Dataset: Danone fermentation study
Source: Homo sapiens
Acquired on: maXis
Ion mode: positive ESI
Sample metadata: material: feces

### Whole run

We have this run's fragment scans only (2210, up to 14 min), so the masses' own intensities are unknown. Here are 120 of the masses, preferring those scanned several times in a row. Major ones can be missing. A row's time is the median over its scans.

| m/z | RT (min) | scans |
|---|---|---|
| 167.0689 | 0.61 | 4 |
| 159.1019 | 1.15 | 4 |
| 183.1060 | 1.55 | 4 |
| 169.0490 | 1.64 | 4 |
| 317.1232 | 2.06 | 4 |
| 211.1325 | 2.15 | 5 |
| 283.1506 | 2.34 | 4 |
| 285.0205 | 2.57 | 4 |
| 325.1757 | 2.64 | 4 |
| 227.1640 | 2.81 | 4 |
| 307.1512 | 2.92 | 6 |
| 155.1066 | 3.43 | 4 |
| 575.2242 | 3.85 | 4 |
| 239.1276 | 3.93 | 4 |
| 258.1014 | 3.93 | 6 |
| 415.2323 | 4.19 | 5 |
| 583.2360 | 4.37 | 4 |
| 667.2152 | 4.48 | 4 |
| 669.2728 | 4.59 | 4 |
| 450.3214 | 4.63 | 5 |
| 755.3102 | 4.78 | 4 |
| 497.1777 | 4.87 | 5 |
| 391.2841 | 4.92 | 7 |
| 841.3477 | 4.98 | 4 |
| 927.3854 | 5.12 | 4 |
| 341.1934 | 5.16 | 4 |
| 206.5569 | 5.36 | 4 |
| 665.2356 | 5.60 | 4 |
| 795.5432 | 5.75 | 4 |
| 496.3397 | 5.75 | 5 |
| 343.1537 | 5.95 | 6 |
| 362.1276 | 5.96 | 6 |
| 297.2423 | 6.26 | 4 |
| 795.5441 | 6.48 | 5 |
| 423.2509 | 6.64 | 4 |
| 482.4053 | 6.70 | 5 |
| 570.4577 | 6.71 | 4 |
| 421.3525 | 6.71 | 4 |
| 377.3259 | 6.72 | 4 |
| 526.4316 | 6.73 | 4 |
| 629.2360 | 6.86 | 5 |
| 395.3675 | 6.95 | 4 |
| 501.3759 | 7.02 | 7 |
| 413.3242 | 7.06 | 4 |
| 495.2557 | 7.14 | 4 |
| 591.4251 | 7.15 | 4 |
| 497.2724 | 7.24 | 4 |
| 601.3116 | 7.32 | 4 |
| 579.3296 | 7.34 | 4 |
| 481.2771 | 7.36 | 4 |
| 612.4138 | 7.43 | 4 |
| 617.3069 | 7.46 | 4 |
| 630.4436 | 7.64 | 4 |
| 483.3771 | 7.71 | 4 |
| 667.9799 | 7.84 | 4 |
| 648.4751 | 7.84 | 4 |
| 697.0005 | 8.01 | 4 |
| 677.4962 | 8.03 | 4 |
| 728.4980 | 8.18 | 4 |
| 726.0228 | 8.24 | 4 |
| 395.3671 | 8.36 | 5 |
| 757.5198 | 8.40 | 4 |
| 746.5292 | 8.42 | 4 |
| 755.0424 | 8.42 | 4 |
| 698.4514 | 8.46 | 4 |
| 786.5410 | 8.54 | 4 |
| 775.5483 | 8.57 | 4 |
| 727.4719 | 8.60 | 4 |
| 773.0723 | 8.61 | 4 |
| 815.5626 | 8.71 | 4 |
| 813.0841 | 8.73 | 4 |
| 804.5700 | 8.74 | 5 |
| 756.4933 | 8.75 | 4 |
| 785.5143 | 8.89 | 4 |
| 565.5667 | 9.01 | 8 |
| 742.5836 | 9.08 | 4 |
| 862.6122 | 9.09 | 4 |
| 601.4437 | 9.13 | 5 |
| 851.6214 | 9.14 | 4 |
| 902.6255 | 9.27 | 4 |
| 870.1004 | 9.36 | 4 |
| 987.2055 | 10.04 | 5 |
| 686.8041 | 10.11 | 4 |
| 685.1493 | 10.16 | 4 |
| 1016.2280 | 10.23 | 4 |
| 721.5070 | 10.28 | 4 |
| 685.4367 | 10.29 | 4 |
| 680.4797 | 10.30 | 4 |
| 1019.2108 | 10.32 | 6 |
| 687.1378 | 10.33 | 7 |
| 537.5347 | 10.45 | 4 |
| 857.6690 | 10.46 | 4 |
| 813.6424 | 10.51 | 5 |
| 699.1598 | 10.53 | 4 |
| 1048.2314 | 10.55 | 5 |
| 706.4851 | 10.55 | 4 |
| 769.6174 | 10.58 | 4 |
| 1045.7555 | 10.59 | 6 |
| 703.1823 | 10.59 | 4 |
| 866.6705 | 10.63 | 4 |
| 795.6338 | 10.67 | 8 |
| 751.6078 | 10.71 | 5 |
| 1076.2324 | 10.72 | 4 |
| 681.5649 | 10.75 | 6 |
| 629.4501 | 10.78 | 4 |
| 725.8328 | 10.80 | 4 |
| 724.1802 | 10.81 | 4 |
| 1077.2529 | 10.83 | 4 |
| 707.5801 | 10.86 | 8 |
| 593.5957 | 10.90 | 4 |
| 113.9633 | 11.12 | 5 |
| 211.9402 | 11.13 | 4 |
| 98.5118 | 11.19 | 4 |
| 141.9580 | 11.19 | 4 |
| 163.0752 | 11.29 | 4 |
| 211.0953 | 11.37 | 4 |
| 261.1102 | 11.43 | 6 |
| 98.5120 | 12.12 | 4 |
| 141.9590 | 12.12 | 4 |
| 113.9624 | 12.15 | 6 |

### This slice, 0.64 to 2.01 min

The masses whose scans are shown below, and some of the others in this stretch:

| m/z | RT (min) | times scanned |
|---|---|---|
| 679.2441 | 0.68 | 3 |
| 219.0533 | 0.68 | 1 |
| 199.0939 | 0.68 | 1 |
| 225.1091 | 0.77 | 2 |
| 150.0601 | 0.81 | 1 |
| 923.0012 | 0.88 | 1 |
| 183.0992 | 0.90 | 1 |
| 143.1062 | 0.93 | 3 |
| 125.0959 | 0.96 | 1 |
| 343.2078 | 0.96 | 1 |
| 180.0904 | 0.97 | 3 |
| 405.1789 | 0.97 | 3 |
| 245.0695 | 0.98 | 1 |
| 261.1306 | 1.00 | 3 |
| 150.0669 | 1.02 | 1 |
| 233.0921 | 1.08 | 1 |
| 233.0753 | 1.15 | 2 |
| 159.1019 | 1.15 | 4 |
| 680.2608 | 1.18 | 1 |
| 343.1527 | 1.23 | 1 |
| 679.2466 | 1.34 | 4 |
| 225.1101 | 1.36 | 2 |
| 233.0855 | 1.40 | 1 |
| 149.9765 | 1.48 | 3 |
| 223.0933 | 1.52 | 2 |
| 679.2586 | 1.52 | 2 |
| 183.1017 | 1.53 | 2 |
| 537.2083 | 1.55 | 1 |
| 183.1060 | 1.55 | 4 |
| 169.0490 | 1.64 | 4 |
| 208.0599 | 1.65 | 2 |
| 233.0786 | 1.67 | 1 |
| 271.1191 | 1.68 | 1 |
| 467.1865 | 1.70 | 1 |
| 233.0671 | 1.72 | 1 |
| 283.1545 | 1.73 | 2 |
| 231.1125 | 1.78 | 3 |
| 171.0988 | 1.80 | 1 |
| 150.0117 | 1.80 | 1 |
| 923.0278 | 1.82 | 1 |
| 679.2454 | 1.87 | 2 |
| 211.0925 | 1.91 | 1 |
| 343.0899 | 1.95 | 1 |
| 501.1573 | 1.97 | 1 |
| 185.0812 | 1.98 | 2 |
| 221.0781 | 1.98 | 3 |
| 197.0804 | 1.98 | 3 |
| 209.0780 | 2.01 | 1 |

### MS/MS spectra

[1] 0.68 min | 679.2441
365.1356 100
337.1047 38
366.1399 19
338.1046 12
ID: Best ion formula, uncertain: C35H35N8O5S+. A better scan would help confirm this. (p = 0.66).
Candidates for C35H34N8O5S [M+H]+, with the chance of each: [C-]#[N+]C(=Cc1cc2c(s1)-c1ccc(N(C)CCOC(=O)NCc3ccc(COc4nc(N)nc5nc[nH]c45)cc3)cc1C2(C)C)C(=O)OC: 0.19; COC(=O)C(C#N)=Cc1cc2c(s1)-c1ccc(N(C)CCOC(=O)NCc3ccc(COc4nc(N)nc5nc[nH]c45)cc3)cc1C2(C)C: 0.08; not listed: 0.73

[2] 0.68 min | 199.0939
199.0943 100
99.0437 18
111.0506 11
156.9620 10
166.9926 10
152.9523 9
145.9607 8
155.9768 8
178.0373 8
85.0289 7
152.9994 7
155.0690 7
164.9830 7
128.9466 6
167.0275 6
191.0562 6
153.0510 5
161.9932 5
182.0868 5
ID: Best ion formula, uncertain: C8H16NaO4+. Another ion of the same compound would help confirm this.

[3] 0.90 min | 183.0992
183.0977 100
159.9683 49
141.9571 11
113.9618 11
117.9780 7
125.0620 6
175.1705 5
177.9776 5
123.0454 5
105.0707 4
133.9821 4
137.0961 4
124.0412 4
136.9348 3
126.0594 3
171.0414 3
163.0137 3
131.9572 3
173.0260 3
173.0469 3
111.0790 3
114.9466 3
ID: Reads as inorganic or metal-containing ion. A better scan would help confirm this. (p = 0.78)

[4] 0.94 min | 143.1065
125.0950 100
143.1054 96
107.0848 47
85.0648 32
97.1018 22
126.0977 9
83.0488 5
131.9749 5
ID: C8H15O2+; most likely C8H14O2 as [M+H]+. No structure assigned. (p = 0.77).
Peaks: m/z 83.0488 C5H7O+ (C3H8O lost); m/z 85.0648 C5H9O+ (C3H6O lost); m/z 97.1018 C7H13+ (CH2O2 lost); m/z 107.0848 C8H11+ (2 H2O lost); m/z 125.0950 C8H13O+ (H2O lost); m/z 143.1054 C8H15O2+ precursor

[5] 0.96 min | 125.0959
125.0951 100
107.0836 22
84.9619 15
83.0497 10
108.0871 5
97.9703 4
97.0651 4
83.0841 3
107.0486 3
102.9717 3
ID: The ion is C8H13O+. A better scan would help confirm this.

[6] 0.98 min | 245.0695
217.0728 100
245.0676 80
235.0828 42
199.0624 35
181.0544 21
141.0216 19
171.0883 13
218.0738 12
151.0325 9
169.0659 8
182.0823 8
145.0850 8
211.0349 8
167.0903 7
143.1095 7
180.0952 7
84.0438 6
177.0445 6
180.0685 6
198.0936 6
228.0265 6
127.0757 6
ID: Reads as metal adduct ion. A better scan would help confirm this. (p = 0.83)

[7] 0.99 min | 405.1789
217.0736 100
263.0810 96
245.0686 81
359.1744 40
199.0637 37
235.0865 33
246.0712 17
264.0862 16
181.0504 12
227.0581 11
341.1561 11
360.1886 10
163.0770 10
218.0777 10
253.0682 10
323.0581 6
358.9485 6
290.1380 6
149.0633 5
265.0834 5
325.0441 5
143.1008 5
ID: Best ion formula, uncertain: C24H25N2O4+. A better scan would help confirm this. (p = 0.71).
Peaks: m/z 199.0637 C12H9NO2+•; m/z 217.0736 C12H11NO3+•; m/z 227.0581 C13H9NO3+•; m/z 235.0865 C15H11N2O+; m/z 245.0686 C13H11NO4+•; m/z 263.0810 C16H11N2O2+; m/z 290.1380 C16H20NO4+; m/z 359.1744 C23H23N2O2+ (CH2O2 lost)

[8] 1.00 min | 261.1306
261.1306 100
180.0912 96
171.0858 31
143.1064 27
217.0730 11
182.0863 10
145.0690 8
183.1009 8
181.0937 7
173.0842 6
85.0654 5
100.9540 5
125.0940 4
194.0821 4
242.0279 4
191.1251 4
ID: Best ion formula, uncertain: C10H22NaO6+. Another ion of the same compound would help confirm this.

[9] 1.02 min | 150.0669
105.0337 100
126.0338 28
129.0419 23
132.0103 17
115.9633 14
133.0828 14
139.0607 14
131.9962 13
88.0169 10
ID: Best ion formula, uncertain: C7H8N3O+. A better scan would help confirm this.

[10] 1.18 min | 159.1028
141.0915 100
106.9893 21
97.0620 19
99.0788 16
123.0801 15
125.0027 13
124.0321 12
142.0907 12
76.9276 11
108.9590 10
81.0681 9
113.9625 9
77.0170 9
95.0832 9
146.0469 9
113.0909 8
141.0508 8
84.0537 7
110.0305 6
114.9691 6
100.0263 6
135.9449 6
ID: Neutral losses: H2O to 141.0915. Low-mass fragments fit 141.0915 C8H13O2+. No confident formula. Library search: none.

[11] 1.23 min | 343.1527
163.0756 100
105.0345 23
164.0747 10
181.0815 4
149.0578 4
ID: Tentatively Di(propylene glycol) dibenzoate, CC(COCC(C)OC(=O)c1ccccc1)OC(=O)c1ccccc1 or a related isomer (C20H22O5, [M+H]+). A better scan would help confirm this. (p = 0.68).
Candidates for C20H22O5 [M+H]+, with the chance of each: Di(propylene glycol) dibenzoate, CC(COCC(C)OC(=O)c1ccccc1)OC(=O)c1ccccc1: 0.42; 2-(2-benzoyloxypropoxy)propyl benzoate, CC(COC(=O)c1ccccc1)OCC(C)OC(=O)c1ccccc1: 0.05; 3-(3-benzoyloxypropoxy)propyl benzoate, O=C(OCCCOCCCOC(=O)c1ccccc1)c1ccccc1: 0.04; not listed: 0.49
Peaks: m/z 163.0756 C10H11O2+

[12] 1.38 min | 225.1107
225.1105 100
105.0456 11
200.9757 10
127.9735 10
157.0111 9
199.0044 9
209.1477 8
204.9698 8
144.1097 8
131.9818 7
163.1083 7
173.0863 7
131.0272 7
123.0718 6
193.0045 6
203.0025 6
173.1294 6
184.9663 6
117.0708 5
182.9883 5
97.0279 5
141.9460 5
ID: Best ion formula, uncertain: C12H17O4+. A better scan would help confirm this.

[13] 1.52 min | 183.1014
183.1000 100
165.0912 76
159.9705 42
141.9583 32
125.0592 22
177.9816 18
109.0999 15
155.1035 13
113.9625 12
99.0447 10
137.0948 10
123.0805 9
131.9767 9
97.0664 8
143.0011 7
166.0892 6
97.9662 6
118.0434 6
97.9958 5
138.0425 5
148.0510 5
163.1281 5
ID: C10H15O3+; most likely C10H14O3 as [M+H]+. No structure assigned.

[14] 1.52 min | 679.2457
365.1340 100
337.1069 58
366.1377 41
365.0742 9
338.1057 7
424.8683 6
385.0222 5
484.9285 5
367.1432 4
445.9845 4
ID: C35H35N8O5S+; most likely C35H34N8O5S as [M+H]+. No structure assigned. A better scan would help confirm this. (p = 0.70).
Candidates for C35H34N8O5S [M+H]+, with the chance of each: [C-]#[N+]C(=Cc1cc2c(s1)-c1ccc(N(C)CCOC(=O)NCc3ccc(COc4nc(N)nc5nc[nH]c45)cc3)cc1C2(C)C)C(=O)OC: 0.22; COC(=O)C(C#N)=Cc1cc2c(s1)-c1ccc(N(C)CCOC(=O)NCc3ccc(COc4nc(N)nc5nc[nH]c45)cc3)cc1C2(C)C: 0.08; not listed: 0.70

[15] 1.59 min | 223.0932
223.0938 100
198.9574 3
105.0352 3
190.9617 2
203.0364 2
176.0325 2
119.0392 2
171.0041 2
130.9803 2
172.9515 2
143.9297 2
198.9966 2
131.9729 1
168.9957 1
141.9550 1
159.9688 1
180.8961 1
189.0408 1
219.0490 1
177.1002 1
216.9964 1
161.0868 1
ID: Best ion formula, uncertain: C10H16NaO4+. A better scan would help confirm this.

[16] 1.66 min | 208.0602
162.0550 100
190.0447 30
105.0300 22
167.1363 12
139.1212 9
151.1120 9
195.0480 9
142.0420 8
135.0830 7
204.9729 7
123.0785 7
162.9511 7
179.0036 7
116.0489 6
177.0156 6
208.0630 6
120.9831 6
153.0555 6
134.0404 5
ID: Best ion formula, uncertain: C10H10NO4+. (p = 0.88).
Peaks: m/z 116.0489 C8H6N+ (C2H4O4 lost); m/z 162.0550 C9H8NO2+ (CH2O2 lost)

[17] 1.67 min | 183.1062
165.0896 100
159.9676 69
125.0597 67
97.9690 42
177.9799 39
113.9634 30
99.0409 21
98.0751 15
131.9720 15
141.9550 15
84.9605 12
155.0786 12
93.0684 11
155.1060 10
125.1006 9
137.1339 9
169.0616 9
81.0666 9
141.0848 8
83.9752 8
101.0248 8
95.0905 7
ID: Reads as inorganic or metal-containing ion. A better scan would help confirm this. (p = 0.77)

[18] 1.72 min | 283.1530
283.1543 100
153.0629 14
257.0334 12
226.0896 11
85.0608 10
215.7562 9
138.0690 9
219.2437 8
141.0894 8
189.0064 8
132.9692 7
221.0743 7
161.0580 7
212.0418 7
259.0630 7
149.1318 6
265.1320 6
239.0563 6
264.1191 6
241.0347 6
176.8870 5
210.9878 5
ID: Best ion formula, uncertain: C15H23O5+. A better scan would help confirm this.

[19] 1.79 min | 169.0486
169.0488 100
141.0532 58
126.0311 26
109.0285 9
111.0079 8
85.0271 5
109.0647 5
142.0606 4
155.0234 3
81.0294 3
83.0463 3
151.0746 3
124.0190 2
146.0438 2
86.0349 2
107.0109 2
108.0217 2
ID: The ion is C8H9O4+. A better scan would help confirm this.

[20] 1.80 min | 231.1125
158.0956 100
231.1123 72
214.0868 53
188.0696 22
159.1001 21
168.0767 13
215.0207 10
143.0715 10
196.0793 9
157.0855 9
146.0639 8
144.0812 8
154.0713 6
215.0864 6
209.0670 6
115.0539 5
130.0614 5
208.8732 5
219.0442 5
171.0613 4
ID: [M+H]+ of C13H14N2O2, probably Tetrahydroharman-3-carboxylic acid, CC1NC(C(=O)O)Cc2c1[nH]c1ccccc21. (p = 0.80). Likely class: Harmala alkaloids. A better scan would help confirm this.
Candidates for C13H14N2O2 [M+H]+, with the chance of each: Tetrahydroharman-3-carboxylic acid, CC1NC(C(=O)O)Cc2c1[nH]c1ccccc21: 0.80; not listed: 0.20
Peaks: m/z 115.0539 C9H7+; m/z 144.0812 C10H10N+ (C3H5NO2 lost); m/z 158.0956 C11H12N+ (C2H3NO2 lost); m/z 188.0696 C11H10NO2+ (C2H5N lost); m/z 214.0868 C13H12NO2+ (NH3 lost); m/z 231.1123 C13H15N2O2+ precursor

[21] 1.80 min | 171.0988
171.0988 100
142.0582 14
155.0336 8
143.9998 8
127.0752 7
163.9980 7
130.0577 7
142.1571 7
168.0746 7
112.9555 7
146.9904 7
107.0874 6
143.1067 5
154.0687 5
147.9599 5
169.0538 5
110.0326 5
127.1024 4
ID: Best ion formula, uncertain: C7H16NaO3+. A better scan would help confirm this.

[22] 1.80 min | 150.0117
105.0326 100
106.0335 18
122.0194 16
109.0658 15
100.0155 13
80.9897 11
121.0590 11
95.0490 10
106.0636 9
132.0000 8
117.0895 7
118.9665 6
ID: Candidate ion formulas, none certain: C6H4N3S+ 0.22. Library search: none.

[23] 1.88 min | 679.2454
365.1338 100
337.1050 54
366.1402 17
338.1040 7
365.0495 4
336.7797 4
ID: Best ion formula, uncertain: C35H35N8O5S+. A better scan would help confirm this. (p = 0.70).
Candidates for C35H34N8O5S [M+H]+, with the chance of each: [C-]#[N+]C(=Cc1cc2c(s1)-c1ccc(N(C)CCOC(=O)NCc3ccc(COc4nc(N)nc5nc[nH]c45)cc3)cc1C2(C)C)C(=O)OC: 0.19; COC(=O)C(C#N)=Cc1cc2c(s1)-c1ccc(N(C)CCOC(=O)NCc3ccc(COc4nc(N)nc5nc[nH]c45)cc3)cc1C2(C)C: 0.10; not listed: 0.71

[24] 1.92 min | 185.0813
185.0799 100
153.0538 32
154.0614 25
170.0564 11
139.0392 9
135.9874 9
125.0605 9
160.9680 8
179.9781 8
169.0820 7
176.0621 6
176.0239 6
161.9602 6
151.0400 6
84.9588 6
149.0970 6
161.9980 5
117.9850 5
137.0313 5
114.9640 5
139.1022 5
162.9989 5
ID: Tentatively 3,4,5-Trimethoxyphenol, COc1cc(O)cc(OC)c1OC or a related isomer (C9H12O4, [M+H]+).

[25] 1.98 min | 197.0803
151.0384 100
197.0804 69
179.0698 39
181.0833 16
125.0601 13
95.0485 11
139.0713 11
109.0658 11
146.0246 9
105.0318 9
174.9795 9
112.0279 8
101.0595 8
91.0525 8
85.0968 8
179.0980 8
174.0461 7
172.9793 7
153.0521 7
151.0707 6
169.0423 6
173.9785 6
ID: C10H13O4+; most likely C10H12O4 as [M+H]+. No structure assigned. (p = 0.93). Likely class: Organooxygen compounds. A better scan would help confirm this.
Candidates for C10H12O4 [M+H]+, with the chance of each: beta-Hydroxypropiovanillone, COc1cc(C(=O)CCO)ccc1O: 0.11; not listed: 0.89
Peaks: m/z 95.0485 C6H7O+; m/z 101.0595 C5H9O2+ (C5H4O2 lost); m/z 125.0601 C7H9O2+ (C3H4O2 lost); m/z 151.0384 C8H7O3+ (C2H6O lost); m/z 179.0698 C10H11O3+ (H2O lost); m/z 197.0804 C10H13O4+ precursor

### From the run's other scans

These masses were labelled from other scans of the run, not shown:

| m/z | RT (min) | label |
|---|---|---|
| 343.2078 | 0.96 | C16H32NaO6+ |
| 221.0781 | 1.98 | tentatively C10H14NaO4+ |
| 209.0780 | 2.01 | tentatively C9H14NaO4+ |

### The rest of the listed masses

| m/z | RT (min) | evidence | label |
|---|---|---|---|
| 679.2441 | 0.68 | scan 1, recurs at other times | tentatively C35H35N8O5S+ (perhaps background, or a peak's tail) |
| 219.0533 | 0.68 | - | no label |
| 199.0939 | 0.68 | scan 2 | tentatively C8H16NaO4+ |
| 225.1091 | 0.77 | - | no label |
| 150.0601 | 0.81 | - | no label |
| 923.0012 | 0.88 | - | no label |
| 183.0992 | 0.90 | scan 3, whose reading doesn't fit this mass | no label |
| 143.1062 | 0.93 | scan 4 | probably C8H14O2 [M+H]+ |
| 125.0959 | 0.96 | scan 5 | probably C8H13O+ |
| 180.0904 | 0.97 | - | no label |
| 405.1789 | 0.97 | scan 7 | tentatively C24H25N2O4+ |
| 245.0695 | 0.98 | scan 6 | probably a metal adduct ion |
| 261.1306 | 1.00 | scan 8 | tentatively C10H22NaO6+ |
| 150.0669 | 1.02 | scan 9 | tentatively C7H8N3O+ |
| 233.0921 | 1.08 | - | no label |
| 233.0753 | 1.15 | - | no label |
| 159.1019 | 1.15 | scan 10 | no label |
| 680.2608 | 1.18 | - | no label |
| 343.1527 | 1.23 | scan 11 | tentatively Di(propylene glycol) dibenzoate or an isomer, C20H22O5 [M+H]+, usually a lab contaminant |
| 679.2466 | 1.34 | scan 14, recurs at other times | probably C35H34N8O5S [M+H]+ (perhaps background, or a peak's tail) |
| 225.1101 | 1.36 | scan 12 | tentatively C12H17O4+ |
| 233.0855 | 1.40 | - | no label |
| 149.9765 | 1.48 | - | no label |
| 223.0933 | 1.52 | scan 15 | tentatively C10H16NaO4+ |
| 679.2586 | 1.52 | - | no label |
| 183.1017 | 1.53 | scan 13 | probably C10H14O3 [M+H]+ |
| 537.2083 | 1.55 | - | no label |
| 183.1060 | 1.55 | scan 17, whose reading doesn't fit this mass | no label |
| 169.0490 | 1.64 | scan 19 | probably C8H9O4+ |
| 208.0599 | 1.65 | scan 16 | tentatively C10H10NO4+ |
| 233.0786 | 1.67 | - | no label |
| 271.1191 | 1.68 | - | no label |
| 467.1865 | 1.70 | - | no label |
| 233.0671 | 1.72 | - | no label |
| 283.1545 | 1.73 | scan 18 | tentatively C15H23O5+ |
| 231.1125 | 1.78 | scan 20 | likely Tetrahydroharman-3-carboxylic acid, C13H14N2O2 [M+H]+ |
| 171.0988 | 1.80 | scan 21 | tentatively C7H16NaO3+ |
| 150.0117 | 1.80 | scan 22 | no label |
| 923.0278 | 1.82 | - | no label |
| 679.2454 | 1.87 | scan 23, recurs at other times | tentatively C35H35N8O5S+ (perhaps background, or a peak's tail) |
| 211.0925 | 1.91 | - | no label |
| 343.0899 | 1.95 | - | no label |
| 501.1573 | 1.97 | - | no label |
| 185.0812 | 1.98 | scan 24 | tentatively 3,4,5-Trimethoxyphenol or an isomer, C9H12O4 [M+H]+ |
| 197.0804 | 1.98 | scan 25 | probably C10H12O4 [M+H]+ |